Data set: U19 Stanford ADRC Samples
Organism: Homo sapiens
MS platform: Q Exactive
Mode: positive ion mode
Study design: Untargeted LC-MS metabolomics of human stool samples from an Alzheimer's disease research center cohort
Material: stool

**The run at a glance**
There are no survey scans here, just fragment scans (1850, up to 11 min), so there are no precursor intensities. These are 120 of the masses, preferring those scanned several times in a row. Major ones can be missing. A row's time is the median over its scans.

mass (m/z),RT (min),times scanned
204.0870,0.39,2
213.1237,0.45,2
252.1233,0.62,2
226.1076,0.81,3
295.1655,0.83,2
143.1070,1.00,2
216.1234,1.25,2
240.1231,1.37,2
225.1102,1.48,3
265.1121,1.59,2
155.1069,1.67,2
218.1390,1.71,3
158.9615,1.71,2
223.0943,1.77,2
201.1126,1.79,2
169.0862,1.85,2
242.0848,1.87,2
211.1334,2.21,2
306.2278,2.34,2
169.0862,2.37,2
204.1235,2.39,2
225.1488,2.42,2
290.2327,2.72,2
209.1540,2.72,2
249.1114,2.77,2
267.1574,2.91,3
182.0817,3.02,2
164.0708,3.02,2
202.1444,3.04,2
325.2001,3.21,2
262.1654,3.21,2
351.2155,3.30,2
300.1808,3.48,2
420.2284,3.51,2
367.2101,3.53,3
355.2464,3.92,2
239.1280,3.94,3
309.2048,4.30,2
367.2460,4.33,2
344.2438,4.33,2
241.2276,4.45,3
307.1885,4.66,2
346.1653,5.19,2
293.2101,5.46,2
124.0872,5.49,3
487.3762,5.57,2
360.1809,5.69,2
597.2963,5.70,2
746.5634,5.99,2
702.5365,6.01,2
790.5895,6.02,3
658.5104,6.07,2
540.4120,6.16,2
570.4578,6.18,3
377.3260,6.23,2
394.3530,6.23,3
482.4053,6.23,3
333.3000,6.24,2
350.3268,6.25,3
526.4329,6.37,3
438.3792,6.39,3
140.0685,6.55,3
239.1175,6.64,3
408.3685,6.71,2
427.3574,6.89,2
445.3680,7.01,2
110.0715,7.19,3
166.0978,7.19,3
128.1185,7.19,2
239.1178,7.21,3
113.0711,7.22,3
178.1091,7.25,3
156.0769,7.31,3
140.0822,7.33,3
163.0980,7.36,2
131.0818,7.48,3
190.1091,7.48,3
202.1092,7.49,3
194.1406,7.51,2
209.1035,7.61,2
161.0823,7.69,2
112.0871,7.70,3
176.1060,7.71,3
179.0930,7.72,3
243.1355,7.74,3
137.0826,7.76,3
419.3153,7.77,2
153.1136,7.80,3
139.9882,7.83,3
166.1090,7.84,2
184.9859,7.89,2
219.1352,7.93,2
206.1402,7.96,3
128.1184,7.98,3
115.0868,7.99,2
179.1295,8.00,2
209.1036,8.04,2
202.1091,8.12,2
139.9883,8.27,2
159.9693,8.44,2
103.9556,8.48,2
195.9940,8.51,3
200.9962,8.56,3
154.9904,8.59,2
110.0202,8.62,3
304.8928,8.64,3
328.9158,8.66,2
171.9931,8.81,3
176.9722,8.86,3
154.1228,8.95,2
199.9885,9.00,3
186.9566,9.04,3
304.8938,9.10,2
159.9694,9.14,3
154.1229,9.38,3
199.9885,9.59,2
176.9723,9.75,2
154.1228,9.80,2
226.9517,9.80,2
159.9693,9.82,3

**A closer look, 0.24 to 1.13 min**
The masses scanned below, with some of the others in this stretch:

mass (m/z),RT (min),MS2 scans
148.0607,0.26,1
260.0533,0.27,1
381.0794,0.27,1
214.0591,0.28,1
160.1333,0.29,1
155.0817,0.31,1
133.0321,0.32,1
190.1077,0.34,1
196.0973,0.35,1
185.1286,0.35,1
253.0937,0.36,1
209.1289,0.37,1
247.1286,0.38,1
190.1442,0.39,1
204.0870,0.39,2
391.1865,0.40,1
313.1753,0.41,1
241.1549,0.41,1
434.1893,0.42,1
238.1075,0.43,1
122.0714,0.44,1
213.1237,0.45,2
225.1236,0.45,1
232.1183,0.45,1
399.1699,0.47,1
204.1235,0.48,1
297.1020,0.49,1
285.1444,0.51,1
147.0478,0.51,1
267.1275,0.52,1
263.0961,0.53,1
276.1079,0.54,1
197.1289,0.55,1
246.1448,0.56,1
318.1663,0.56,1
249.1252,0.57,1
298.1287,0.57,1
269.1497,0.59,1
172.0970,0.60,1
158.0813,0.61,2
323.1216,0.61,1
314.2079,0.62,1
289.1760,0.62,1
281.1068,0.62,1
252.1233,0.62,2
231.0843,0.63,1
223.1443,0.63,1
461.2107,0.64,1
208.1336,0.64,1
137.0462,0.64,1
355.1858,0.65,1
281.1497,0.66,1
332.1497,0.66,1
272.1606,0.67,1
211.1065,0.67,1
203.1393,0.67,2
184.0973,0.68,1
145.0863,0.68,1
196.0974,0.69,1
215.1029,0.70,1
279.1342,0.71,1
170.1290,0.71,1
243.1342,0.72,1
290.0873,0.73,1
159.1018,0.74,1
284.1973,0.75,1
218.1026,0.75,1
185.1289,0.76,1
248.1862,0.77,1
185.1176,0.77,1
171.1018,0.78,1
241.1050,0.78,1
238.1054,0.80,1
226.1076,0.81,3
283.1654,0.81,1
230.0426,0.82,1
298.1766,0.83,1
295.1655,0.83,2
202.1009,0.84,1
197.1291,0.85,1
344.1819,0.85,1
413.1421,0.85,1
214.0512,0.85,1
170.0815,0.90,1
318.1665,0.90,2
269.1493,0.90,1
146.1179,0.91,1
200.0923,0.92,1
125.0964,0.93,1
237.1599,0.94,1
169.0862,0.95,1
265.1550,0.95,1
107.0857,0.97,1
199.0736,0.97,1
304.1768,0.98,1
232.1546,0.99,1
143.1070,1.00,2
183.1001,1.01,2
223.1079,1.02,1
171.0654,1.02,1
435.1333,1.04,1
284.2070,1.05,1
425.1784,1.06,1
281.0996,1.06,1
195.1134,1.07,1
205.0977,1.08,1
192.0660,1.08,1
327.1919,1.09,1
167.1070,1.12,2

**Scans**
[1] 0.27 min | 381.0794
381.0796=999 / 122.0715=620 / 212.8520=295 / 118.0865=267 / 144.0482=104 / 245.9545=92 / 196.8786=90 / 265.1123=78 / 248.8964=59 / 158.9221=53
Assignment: By mass alone: 122.0715 C6H8N3+, 118.0865 C5H12NO2+.

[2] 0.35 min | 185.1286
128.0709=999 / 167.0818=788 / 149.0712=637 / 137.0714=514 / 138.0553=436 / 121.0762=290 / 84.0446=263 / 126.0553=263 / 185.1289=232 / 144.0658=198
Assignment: Ion C9H17N2O2+, likely [M+H]+ of C9H16N2O2; structure open.
Annotated peaks: 185.1289: C9H17N2O2+ (precursor) | 137.0714: C7H9N2O+ | 128.0709: C6H10NO2+ loss of C3H7N | 126.0553: C6H8NO2+ loss of C3H9N | 121.0762: C7H9N2+ | 84.0446: C4H6NO+ loss of C5H11NO

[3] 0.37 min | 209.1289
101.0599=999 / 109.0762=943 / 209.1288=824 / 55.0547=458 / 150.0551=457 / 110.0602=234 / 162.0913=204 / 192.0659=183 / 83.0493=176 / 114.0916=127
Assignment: Best ion formula, uncertain: C11H17N2O2+.
Annotated peaks: 209.1288: C11H17N2O2+ (precursor) | 162.0913: C10H12NO+ loss of CH5NO | 150.0551: C8H8NO2+ loss of C3H9N | 114.0916: C6H12NO+ loss of C5H5NO | 110.0602: C6H8NO+ loss of C5H9NO | 109.0762: C6H9N2+ loss of C5H8O2 | 101.0599: C5H9O2+ loss of C6H8N2 | 83.0493: C5H7O+ loss of C6H10N2O | 55.0547: C4H7+ loss of C7H10N2O2

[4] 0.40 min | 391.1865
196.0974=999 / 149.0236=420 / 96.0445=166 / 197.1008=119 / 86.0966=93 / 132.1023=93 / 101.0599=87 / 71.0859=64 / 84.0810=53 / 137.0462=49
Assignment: Best ion formula, uncertain: C20H27N2O6+.
Annotated peaks: 196.0974: C10H14NO3+ loss of C10H13NO3 | 149.0236: C8H5O3+ | 132.1023: C6H14NO2+ | 101.0599: C5H9O2+ | 96.0445: C5H6NO+ | 86.0966: C5H12N+ | 84.0810: C5H10N+ | 71.0859: C5H11+

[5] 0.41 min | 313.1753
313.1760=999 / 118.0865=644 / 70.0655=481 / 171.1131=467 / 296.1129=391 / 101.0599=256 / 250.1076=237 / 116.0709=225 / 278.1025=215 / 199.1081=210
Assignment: Candidate ion formulas, none certain: C15H25N2O5+ 0.57. The first would be C15H24N2O5 as [M+H]+. Under C15H25N2O5+: fragments: 250.1076 C13H16NO4+, 199.1081 C9H15N2O3+, 171.1131 C8H15N2O2+, 118.0865 C5H12NO2+, 116.0709 C5H10NO2+, 101.0599 C5H9O2+, 70.0655 C4H8N+.

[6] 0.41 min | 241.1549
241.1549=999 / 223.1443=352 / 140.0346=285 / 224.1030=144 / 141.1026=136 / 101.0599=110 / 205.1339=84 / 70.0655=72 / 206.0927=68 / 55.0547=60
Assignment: Best ion formula, uncertain: C12H21N2O3+.
Annotated peaks: 241.1549: C12H21N2O3+ (precursor) | 223.1443: C12H19N2O2+ loss of H2O | 205.1339: C12H17N2O+ loss of 2 H2O | 141.1026: C7H13N2O+ loss of C5H8O2 | 140.0346: C6H6NO3+ loss of C6H15N | 101.0599: C5H9O2+ loss of C7H12N2O | 70.0655: C4H8N+ loss of C8H13NO3 | 55.0547: C4H7+ loss of C8H14N2O3

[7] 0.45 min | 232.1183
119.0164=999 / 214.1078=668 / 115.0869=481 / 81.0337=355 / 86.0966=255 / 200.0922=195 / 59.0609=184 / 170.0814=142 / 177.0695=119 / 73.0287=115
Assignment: Ion C10H18NO5+, likely [M+H]+ of C10H17NO5; structure open.
Annotated peaks: 214.1078: C10H16NO4+ loss of H2O | 200.0922: C9H14NO4+ loss of CH4O | 170.0814: C8H12NO3+ loss of C2H6O2 | 86.0966: C5H12N+ loss of C5H6O5 | 81.0337: C5H5O+ loss of C5H13NO4 | 73.0287: C3H5O2+ loss of C7H13NO3

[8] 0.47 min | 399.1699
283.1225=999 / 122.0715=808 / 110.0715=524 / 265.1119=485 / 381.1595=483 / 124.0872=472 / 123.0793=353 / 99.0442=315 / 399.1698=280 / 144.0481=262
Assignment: Neutral losses: H2O to 381.1595. Candidate ion formulas, none certain: C17H27N4O5S+ 0.57. The first would be C17H26N4O5S as [M+H]+. Under C17H27N4O5S+: fragment formulas: 381.1595 C17H25N4O4S+, 283.1225 C12H19N4O2S+, 144.0481 C6H10NOS+, 124.0872 C6H10N3+, 122.0715 C6H8N3+, 110.0715 C5H8N3+, 99.0442 C5H7O2+.

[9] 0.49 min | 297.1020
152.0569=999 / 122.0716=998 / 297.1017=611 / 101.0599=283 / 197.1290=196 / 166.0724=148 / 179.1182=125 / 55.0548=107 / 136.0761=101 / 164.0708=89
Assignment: By mass alone: 136.0761 C8H10NO+, 122.0716 C6H8N3+, 101.0599 C5H9O2+, 55.0548 C4H7+.

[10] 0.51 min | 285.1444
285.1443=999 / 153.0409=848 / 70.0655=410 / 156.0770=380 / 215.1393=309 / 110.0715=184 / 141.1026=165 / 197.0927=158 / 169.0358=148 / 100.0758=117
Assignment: Best ion formula, uncertain: C13H21N2O5+. A better scan would help confirm this.

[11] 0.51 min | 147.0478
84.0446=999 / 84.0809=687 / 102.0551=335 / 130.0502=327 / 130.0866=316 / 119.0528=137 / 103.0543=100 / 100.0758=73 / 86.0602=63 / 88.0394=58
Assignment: Neutral losses: CO to 119.0528. By mass alone: 86.0602 C4H8NO+, 84.0446 C4H6NO+. Possible markers: 84.0446 (glutamate or glutamine fragment).

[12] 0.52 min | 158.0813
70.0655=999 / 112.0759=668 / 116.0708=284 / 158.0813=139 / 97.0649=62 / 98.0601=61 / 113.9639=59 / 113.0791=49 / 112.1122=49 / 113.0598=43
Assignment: Tentatively N-acetylproline, CC(=O)N1CCCC1C(=O)O (C7H11NO3, [M+H]+).
Ranked candidates for C7H11NO3 [M+H]+: N-acetylproline, CC(=O)N1CCCC1C(=O)O (69%) | other (31%)
Annotated peaks: 158.0813: C7H12NO3+ (precursor) | 116.0708: C5H10NO2+ loss of C2H2O | 113.0598: C6H9O2+ loss of CH3NO | 112.0759: C6H10NO+ loss of CH2O2 | 98.0601: C5H8NO+ loss of C2H4O2 | 97.0649: C6H9O+ loss of CH3NO2 | 70.0655: C4H8N+ loss of C3H4O3

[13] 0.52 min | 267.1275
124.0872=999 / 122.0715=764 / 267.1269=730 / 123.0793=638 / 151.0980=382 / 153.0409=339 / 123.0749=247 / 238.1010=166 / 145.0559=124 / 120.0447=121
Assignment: Best ion formula, uncertain: C12H19N4OS+.
Annotated peaks: 267.1269: C12H19N4OS+ (precursor) | 238.1010: C11H16N3OS+ loss of CH3N | 151.0980: C7H11N4+ loss of C5H8OS | 124.0872: C6H10N3+ loss of C6H9NOS | 123.0793: C6H9N3+• | 122.0715: C6H8N3+ loss of C6H11NOS | 120.0447: C7H6NO+ loss of C5H13N3S

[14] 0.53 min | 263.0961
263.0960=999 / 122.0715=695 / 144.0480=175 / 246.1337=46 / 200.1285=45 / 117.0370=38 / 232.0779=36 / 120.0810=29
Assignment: [M+H]+ of C12H14N4OS, probably Thiochrome, CC1=C(CCO)SC2=Nc3nc(C)ncc3CN21. Likely class: Diazines. A better scan would help confirm this.
Ranked candidates: Thiochrome, CC1=C(CCO)SC2=Nc3nc(C)ncc3CN21 as [M+H]+ (78%) | CC1=NC(=N)C(=C[n+]2csc(CCO)c2C)C=N1 as [M]+ (8%) | other (14%)
Annotated peaks: 263.0960: C12H15N4OS+ (precursor) | 144.0480: C6H10NOS+ loss of C6H5N3 | 122.0715: C6H8N3+ loss of C6H7NOS | 120.0810: C8H10N+ loss of C4H5N3OS | 117.0370: C5H9OS+ loss of C7H6N4

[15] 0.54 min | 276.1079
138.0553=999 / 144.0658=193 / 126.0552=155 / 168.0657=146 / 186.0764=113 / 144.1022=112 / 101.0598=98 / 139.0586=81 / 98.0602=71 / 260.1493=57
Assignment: [M+H-H2O]+ of C11H19NO8, probably N-Acetylmuramic Acid, CC(=O)NC1C(O)OC(CO)C(O)C1OC(C)C(=O)O. Likely class: Organooxygen compounds.
Ranked candidates: N-Acetylmuramic Acid, CC(=O)NC1C(O)OC(CO)C(O)C1OC(C)C(=O)O as [M+H-H2O]+ (74%) | CC(O)=NC1C2OCC(O2)C(O)C1OC(C)C(=O)O as [M+H]+ (13%) | other (13%)
Annotated peaks: 186.0764: C8H12NO4+ loss of C3H6O3 | 168.0657: C8H10NO3+ loss of C3H8O4 | 144.1022: C7H14NO2+ loss of C4H4O5 | 144.0658: C6H10NO3+ loss of C5H8O4 | 138.0553: C7H8NO2+ loss of C4H10O5 | 126.0552: C6H8NO2+ loss of C5H10O5 | 101.0598: C5H9O2+ loss of C6H9NO5 | 98.0602: C5H8NO+ loss of C6H10O6

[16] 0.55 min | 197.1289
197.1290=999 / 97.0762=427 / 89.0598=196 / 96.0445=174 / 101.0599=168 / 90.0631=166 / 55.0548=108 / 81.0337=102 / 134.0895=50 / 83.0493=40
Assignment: Best ion formula, uncertain: C10H17N2O2+. This spectrum alone may not be enough to confirm it.
Annotated peaks: 197.1290: C10H17N2O2+ (precursor) | 101.0599: C5H9O2+ loss of C5H8N2 | 97.0762: C5H9N2+ loss of C5H8O2 | 96.0445: C5H6NO+ loss of C5H11NO | 83.0493: C5H7O+ loss of C5H10N2O | 81.0337: C5H5O+ loss of C5H12N2O | 55.0548: C4H7+ loss of C6H10N2O2

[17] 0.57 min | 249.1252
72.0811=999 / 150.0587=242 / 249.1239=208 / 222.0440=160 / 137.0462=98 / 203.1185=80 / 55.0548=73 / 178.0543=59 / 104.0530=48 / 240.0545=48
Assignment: By mass alone: 72.0811 C4H10N+, 55.0548 C4H7+.

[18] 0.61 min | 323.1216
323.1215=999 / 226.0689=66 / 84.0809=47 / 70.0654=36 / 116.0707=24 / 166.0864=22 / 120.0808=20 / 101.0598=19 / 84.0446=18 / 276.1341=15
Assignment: By mass alone: 120.0808 C8H10N+, 116.0707 C5H10NO2+, 101.0598 C5H9O2+, 84.0809 C5H10N+, 84.0446 C4H6NO+, 70.0654 C4H8N+. Possible markers: 120.0808 (phenylalanine immonium), 84.0809 (lysine or pipecolate immonium), 84.0446 (glutamate or glutamine fragment). Candidate ion formulas, none certain: C13H20N2NaO6+ 0.24.

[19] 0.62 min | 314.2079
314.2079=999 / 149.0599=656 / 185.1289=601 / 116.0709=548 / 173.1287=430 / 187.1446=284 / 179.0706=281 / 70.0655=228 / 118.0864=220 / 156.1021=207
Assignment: Best ion formula, uncertain: C15H28N3O4+. This ion alone may not settle the call.
Annotated peaks: 314.2079: C15H28N3O4+ (precursor) | 187.1446: C9H19N2O2+ loss of C6H9NO2 | 185.1289: C9H17N2O2+ loss of C6H11NO2 | 173.1287: C8H17N2O2+ loss of C7H11NO2 | 156.1021: C8H14NO2+ loss of C7H14N2O2 | 149.0599: C9H9O2+ | 118.0864: C5H12NO2+ loss of C10H16N2O2 | 116.0709: C5H10NO2+ loss of C10H18N2O2 | 70.0655: C4H8N+

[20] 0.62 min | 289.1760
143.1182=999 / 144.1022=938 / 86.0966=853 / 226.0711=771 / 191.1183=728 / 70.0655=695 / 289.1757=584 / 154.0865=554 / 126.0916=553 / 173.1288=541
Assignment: Ion C13H25N2O5+, likely [M+H]+ of C13H24N2O5; structure open. Likely class: Carboxylic acids and derivatives. A better scan would help confirm this.
Annotated peaks: 289.1757: C13H25N2O5+ (precursor) | 191.1183: C11H15N2O+ | 173.1288: C8H17N2O2+ loss of C5H8O3 | 154.0865: C8H12NO2+ loss of C5H13NO3 | 144.1022: C7H14NO2+ loss of C6H11NO3 | 143.1182: C7H15N2O+ loss of C6H10O4 | 126.0916: C7H12NO+ loss of C6H13NO4 | 86.0966: C5H12N+ | 70.0655: C4H8N+

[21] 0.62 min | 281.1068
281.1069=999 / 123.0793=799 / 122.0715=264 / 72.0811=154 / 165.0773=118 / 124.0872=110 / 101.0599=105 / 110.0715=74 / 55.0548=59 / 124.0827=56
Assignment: Tentatively Cc1ncc(Cn2c(C)c(CCO)sc2=O)c(N)n1 (C12H16N4O2S, [M+H]+).
Ranked candidates: Cc1ncc(Cn2c(C)c(CCO)sc2=O)c(N)n1 as [M+H]+ (50%) | Cc1ncc(C[n+]2csc(CCOO)c2C)c(N)n1 as [M]+ (6%) | CC1=C(CCO)S(=O)C=[N+]1Cc1cnc(C)nc1N as [M]+ (4%) | Cc1ncc(C[n+]2csc(C(O)CO)c2C)c(N)n1 as [M]+ (3%) | other (37%)
Annotated peaks: 281.1069: C12H17N4O2S+ (precursor) | 165.0773: C7H9N4O+ loss of C5H8OS | 124.0872: C6H10N3+ loss of C6H7NO2S | 123.0793: C6H9N3+• | 122.0715: C6H8N3+ loss of C6H9NO2S | 110.0715: C5H8N3+ loss of C7H9NO2S | 101.0599: C5H9O2+ loss of C7H8N4S | 72.0811: C4H10N+ | 55.0548: C4H7+

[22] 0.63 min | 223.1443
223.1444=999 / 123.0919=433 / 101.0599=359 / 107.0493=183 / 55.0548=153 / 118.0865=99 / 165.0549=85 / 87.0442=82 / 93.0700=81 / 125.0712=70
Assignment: The ion is C12H19N2O2+. A better scan would help confirm this.
Annotated peaks: 223.1444: C12H19N2O2+ (precursor) | 125.0712: C6H9N2O+ loss of C6H10O | 123.0919: C7H11N2+ loss of C5H8O2 | 118.0865: C5H12NO2+ loss of C7H7N | 107.0493: C7H7O+ loss of C5H12N2O | 101.0599: C5H9O2+ loss of C7H10N2 | 93.0700: C7H9+ loss of C5H10N2O2 | 87.0442: C4H7O2+ loss of C8H12N2 | 55.0548: C4H7+ loss of C8H12N2O2

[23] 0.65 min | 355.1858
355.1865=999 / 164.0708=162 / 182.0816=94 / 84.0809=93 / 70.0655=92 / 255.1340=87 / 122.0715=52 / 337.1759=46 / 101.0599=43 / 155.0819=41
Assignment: Best ion formula, uncertain: C17H27N2O6+. A better scan would help confirm this.
Annotated peaks: 355.1865: C17H27N2O6+ (precursor) | 337.1759: C17H25N2O5+ loss of H2O | 255.1340: C12H19N2O4+ loss of C5H8O2 | 182.0816: C9H12NO3+ loss of C8H15NO3 | 164.0708: C9H10NO2+ loss of C8H17NO4 | 155.0819: C7H11N2O2+ | 101.0599: C5H9O2+ | 84.0809: C5H10N+ | 70.0655: C4H8N+

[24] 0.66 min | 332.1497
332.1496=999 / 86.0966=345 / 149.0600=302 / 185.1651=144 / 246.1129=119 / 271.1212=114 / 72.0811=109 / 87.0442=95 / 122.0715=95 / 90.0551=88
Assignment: Best ion formula, uncertain: C18H22NO5+.
Annotated peaks: 332.1496: C18H22NO5+ (precursor) | 271.1212: C16H17NO3+• | 246.1129: C14H16NO3+ loss of C4H6O2 | 149.0600: C9H9O2+ loss of C9H13NO3 | 90.0551: C3H8NO2+ | 87.0442: C4H7O2+ | 86.0966: C5H12N+ | 72.0811: C4H10N+

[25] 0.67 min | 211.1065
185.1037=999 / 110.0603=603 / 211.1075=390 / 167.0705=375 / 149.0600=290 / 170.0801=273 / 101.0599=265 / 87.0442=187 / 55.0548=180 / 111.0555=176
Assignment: Best ion formula, uncertain: C8H16N2NaO3+. This spectrum alone may not be enough to confirm it.

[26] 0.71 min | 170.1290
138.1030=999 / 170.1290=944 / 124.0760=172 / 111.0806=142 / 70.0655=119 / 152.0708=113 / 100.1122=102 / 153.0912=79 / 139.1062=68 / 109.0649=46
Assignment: Best ion formula, uncertain: C8H16N3O+.
Annotated peaks: 170.1290: C8H16N3O+ (precursor) | 138.1030: C7H12N3+ loss of CH4O | 124.0760: C7H10NO+ loss of CH6N2 | 111.0806: C7H11O+ loss of CH5N3 | 109.0649: C7H9O+ loss of CH7N3 | 100.1122: C6H14N+ loss of C2H2N2O | 70.0655: C4H8N+ loss of C4H8N2O

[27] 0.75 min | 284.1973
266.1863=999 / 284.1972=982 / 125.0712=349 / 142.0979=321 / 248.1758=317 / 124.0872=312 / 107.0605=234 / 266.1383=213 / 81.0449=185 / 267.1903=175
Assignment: Ion C14H26N3O3+, likely [M+H]+ of C14H25N3O3; structure open. A better scan would help confirm this.
Annotated peaks: 284.1972: C14H26N3O3+ (precursor) | 266.1863: C14H24N3O2+ loss of H2O | 248.1758: C14H22N3O+ loss of 2 H2O | 142.0979: C6H12N3O+ loss of C8H14O2 | 125.0712: C6H9N2O+ loss of C8H17NO2 | 124.0872: C6H10N3+ loss of C8H16O3 | 107.0605: C6H7N2+ loss of C8H19NO3 | 81.0449: C4H5N2+

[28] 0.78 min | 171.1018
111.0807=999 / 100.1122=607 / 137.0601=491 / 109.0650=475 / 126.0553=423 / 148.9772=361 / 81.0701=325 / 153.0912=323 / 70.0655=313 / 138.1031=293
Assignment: Neutral losses: H2O to 153.0912, C2H4O2 to 111.0807. By mass alone: 138.1031 C7H12N3+, 126.0553 C6H8NO2+, 111.0807 C7H11O+, 109.0650 C7H9O+, 81.0701 C6H9+.

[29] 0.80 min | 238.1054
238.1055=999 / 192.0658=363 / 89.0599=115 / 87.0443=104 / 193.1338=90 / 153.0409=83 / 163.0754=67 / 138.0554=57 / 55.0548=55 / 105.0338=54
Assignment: Best ion formula, uncertain: C10H17NNaO4+. This ion alone may not settle the call.
Annotated peaks: 238.1055: C10H17NNaO4+ (precursor) | 163.0754: C10H11O2+ | 138.0554: C7H8NO2+ | 105.0338: C7H5O+ | 89.0599: C4H9O2+ loss of C6H8NNaO2 | 87.0443: C4H7O2+ loss of C6H10NNaO2 | 55.0548: C4H7+ loss of C6H10NNaO4

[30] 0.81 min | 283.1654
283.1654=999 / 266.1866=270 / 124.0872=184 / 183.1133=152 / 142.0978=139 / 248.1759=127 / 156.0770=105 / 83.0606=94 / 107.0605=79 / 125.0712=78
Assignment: The ion is C14H23N2O4+. A better scan would help confirm this.

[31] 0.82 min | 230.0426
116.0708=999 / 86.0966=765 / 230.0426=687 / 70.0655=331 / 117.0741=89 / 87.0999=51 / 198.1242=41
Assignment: The ion is C10H9NNaO4+. This ion alone may not settle the call. Some main peaks are unassigned, so the spectrum may be mixed.

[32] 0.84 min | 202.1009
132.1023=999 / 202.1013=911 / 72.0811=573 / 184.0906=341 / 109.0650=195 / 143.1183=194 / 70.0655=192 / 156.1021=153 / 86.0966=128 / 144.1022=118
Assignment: Neutral losses: H2O to 184.0906. By mass alone: 143.1183 C7H15N2O+, 109.0650 C7H9O+, 86.0966 C5H12N+, 72.0811 C4H10N+, 70.0655 C4H8N+. Possible markers: 70.0655 (proline immonium).

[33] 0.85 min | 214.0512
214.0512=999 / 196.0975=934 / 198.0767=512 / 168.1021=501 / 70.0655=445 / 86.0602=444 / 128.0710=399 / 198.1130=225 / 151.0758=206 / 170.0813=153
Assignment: The ion is C7H13NNaO3S+. This ion alone may not settle the call.

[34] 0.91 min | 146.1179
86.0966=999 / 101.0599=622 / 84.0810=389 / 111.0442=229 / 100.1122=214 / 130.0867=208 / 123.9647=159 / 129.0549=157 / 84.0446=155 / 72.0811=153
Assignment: The ion is C7H16NO2+. A better scan would help confirm this.
Annotated peaks: 130.0867: C6H12NO2+ loss of CH4 | 101.0599: C5H9O2+ loss of C2H7N | 100.1122: C6H14N+ loss of CH2O2 | 86.0966: C5H12N+ loss of C2H4O2 | 84.0810: C5H10N+ loss of C2H6O2 | 84.0446: C4H6NO+ | 72.0811: C4H10N+ loss of C3H6O2

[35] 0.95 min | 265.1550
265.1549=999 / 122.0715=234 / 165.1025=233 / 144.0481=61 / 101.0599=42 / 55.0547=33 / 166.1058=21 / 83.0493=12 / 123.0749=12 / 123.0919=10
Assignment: The ion is C14H21N2O3+. A better scan would help confirm this.
Annotated peaks: 265.1549: C14H21N2O3+ (precursor) | 165.1025: C9H13N2O+ loss of C5H8O2 | 123.0919: C7H11N2+ loss of C7H10O3 | 101.0599: C5H9O2+ loss of C9H12N2O | 83.0493: C5H7O+ loss of C9H14N2O2 | 55.0547: C4H7+

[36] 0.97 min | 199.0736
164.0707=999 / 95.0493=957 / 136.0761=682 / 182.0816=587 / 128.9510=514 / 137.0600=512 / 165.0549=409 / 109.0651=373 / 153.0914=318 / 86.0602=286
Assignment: By mass alone: 136.0761 C8H10NO+, 109.0651 C7H9O+, 95.0493 C6H7O+. Possible markers: 136.0761 (tyrosine immonium).

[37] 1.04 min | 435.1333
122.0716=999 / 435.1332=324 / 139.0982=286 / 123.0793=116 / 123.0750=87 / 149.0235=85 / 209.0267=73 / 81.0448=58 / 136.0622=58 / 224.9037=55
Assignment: Ion C19H23N4O6S+, likely [M+H]+ of C19H22N4O6S; structure open.
Ranked candidates: CC(=C(CCOC(=O)CO)SC(=O)c1ccco1)N(C=O)Cc1cnc(C)nc1N as [M+H]+ (in silico) (9%) | Cc1ncc(C[n+]2csc(CCOC(=O)C=C(CCC(=O)O)C(=O)O)c2C)c(N)n1 as [M]+ (in silico) (4%) | other (87%)
Annotated peaks: 435.1332: C19H23N4O6S+ (precursor) | 209.0267: C10H9O3S+ | 149.0235: C8H5O3+ | 139.0982: C6H11N4+ | 123.0793: C6H9N3+• | 122.0716: C6H8N3+ | 81.0448: C4H5N2+

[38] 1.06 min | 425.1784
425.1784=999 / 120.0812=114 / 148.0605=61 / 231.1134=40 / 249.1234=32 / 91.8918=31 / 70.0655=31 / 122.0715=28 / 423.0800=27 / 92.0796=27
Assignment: By mass alone: 122.0715 C6H8N3+, 120.0812 C8H10N+, 70.0655 C4H8N+. Possible markers: 120.0812 (phenylalanine immonium), 70.0655 (proline immonium).

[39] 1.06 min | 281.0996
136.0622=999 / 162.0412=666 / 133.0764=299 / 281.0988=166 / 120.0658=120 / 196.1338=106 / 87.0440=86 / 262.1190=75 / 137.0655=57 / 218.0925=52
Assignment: Tentatively 3-hydroxy-2-(7H-purin-6-ylcarbamoylamino)butanoic acid, CC(O)C(NC(=O)Nc1ncnc2nc[nH]c12)C(=O)O (C10H12N6O4, [M+H]+).
Ranked candidates for C10H12N6O4 [M+H]+: 3-hydroxy-2-(7H-purin-6-ylcarbamoylamino)butanoic acid, CC(O)C(NC(=O)Nc1ncnc2nc[nH]c12)C(=O)O (61%) | other (39%)
Annotated peaks: 281.0988: C10H13N6O4+ (precursor) | 162.0412: C6H4N5O+ loss of C4H9NO3 | 136.0622: C5H6N5+ loss of C5H7NO4 | 133.0764: C8H9N2+ loss of C2H4N4O4 | 120.0658: C4H10NO3+ loss of C6H3N5O | 87.0440: C4H7O2+ loss of C6H6N6O2

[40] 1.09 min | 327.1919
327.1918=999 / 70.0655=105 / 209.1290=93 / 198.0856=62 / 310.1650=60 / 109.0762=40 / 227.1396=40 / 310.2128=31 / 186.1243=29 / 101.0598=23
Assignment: Best ion formula, uncertain: C16H27N2O5+.
Annotated peaks: 327.1918: C16H27N2O5+ (precursor) | 310.1650: C16H24NO5+ loss of NH3 | 227.1396: C11H19N2O3+ loss of C5H8O2 | 209.1290: C11H17N2O2+ loss of C5H10O3 | 109.0762: C6H9N2+ | 101.0598: C5H9O2+ | 70.0655: C4H8N+

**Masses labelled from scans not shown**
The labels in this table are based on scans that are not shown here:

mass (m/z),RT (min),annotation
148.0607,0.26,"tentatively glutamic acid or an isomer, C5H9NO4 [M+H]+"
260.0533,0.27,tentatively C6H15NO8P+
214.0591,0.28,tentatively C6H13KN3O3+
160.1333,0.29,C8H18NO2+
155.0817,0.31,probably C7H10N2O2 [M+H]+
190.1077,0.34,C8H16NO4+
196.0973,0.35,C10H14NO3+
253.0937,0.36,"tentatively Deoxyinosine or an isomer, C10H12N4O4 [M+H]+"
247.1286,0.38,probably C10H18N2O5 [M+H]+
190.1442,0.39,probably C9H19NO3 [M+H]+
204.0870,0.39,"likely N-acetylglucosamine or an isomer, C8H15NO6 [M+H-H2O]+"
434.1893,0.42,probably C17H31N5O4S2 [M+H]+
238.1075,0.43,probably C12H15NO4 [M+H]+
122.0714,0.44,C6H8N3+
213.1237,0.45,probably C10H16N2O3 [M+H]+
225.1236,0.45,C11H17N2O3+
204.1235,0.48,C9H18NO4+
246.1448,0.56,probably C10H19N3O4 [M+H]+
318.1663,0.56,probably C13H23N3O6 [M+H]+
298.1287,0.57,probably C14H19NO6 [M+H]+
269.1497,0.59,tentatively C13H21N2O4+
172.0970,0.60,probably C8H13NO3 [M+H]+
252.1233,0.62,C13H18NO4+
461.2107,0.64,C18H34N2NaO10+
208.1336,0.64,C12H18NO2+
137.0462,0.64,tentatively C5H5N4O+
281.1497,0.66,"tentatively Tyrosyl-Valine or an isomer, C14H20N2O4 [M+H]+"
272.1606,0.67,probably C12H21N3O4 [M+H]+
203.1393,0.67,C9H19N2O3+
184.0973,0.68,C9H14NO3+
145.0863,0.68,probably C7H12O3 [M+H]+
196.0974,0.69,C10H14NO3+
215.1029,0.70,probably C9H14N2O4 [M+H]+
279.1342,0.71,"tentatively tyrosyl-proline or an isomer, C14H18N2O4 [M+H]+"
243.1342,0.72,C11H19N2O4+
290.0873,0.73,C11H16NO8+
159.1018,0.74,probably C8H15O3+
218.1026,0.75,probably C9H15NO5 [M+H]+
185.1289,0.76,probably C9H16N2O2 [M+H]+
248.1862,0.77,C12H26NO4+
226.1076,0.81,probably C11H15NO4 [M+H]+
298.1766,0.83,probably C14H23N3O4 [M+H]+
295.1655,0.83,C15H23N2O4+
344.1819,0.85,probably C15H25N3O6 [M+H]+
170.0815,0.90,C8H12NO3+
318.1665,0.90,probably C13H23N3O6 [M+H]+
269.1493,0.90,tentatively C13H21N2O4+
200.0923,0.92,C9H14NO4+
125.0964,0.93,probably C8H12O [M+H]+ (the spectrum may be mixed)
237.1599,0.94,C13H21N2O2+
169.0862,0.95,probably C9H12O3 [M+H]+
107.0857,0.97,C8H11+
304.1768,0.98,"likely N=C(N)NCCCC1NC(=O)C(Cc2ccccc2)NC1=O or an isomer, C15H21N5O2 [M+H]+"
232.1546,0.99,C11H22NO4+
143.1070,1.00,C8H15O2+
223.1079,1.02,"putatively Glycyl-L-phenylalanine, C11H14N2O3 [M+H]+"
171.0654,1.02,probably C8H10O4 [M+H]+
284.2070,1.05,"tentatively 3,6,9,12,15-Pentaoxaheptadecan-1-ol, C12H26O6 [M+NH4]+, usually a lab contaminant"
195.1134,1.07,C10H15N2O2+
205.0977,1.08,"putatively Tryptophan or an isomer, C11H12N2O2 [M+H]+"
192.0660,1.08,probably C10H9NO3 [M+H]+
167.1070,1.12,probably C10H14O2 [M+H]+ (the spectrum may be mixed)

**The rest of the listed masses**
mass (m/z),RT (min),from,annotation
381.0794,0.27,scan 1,not assigned
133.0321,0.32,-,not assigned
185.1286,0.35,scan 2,probably C9H16N2O2 [M+H]+
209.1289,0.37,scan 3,tentatively C11H17N2O2+
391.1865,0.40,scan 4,tentatively C20H27N2O6+
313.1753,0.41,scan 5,not assigned
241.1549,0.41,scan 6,tentatively C12H21N2O3+
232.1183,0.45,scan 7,probably C10H17NO5 [M+H]+
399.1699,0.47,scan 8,not assigned
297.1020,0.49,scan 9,not assigned
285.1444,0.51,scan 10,tentatively C13H21N2O5+
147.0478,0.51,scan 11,not assigned
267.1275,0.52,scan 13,tentatively C12H19N4OS+
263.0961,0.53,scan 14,"likely Thiochrome, C12H14N4OS [M+H]+"
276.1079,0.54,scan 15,"likely N-Acetylmuramic Acid, C11H19NO8 [M+H-H2O]+"
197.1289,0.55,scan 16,tentatively C10H17N2O2+
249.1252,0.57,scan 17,not assigned
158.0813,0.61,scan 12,"tentatively N-acetylproline, C7H11NO3 [M+H]+"
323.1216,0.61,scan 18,not assigned
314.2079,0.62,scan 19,tentatively C15H28N3O4+
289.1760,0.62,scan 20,probably C13H24N2O5 [M+H]+
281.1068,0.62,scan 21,"tentatively Cc1ncc(Cn2c(C)c(CCO)sc2=O)c(N)n1, C12H16N4O2S [M+H]+"
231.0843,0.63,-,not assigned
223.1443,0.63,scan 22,probably C12H19N2O2+
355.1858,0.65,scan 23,tentatively C17H27N2O6+
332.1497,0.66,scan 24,tentatively C18H22NO5+
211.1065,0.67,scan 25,tentatively C8H16N2NaO3+
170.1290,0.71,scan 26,tentatively C8H16N3O+
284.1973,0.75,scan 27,probably C14H25N3O3 [M+H]+
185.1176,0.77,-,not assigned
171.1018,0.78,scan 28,not assigned
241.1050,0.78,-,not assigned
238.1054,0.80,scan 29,tentatively C10H17NNaO4+
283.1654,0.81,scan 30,probably C14H23N2O4+
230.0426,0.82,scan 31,probably C10H9NNaO4+ (the spectrum may be mixed)
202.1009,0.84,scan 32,not assigned
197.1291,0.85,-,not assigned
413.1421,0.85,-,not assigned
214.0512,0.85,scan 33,probably C7H13NNaO3S+
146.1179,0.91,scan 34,probably C7H16NO2+
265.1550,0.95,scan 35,probably C14H21N2O3+
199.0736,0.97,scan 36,not assigned
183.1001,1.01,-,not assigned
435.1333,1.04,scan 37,probably C19H22N4O6S [M+H]+
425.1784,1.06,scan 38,not assigned
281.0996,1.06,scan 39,"tentatively 3-hydroxy-2-(7H-purin-6-ylcarbamoylamino)butanoic acid, C10H12N6O4 [M+H]+"
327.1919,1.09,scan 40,tentatively C16H27N2O5+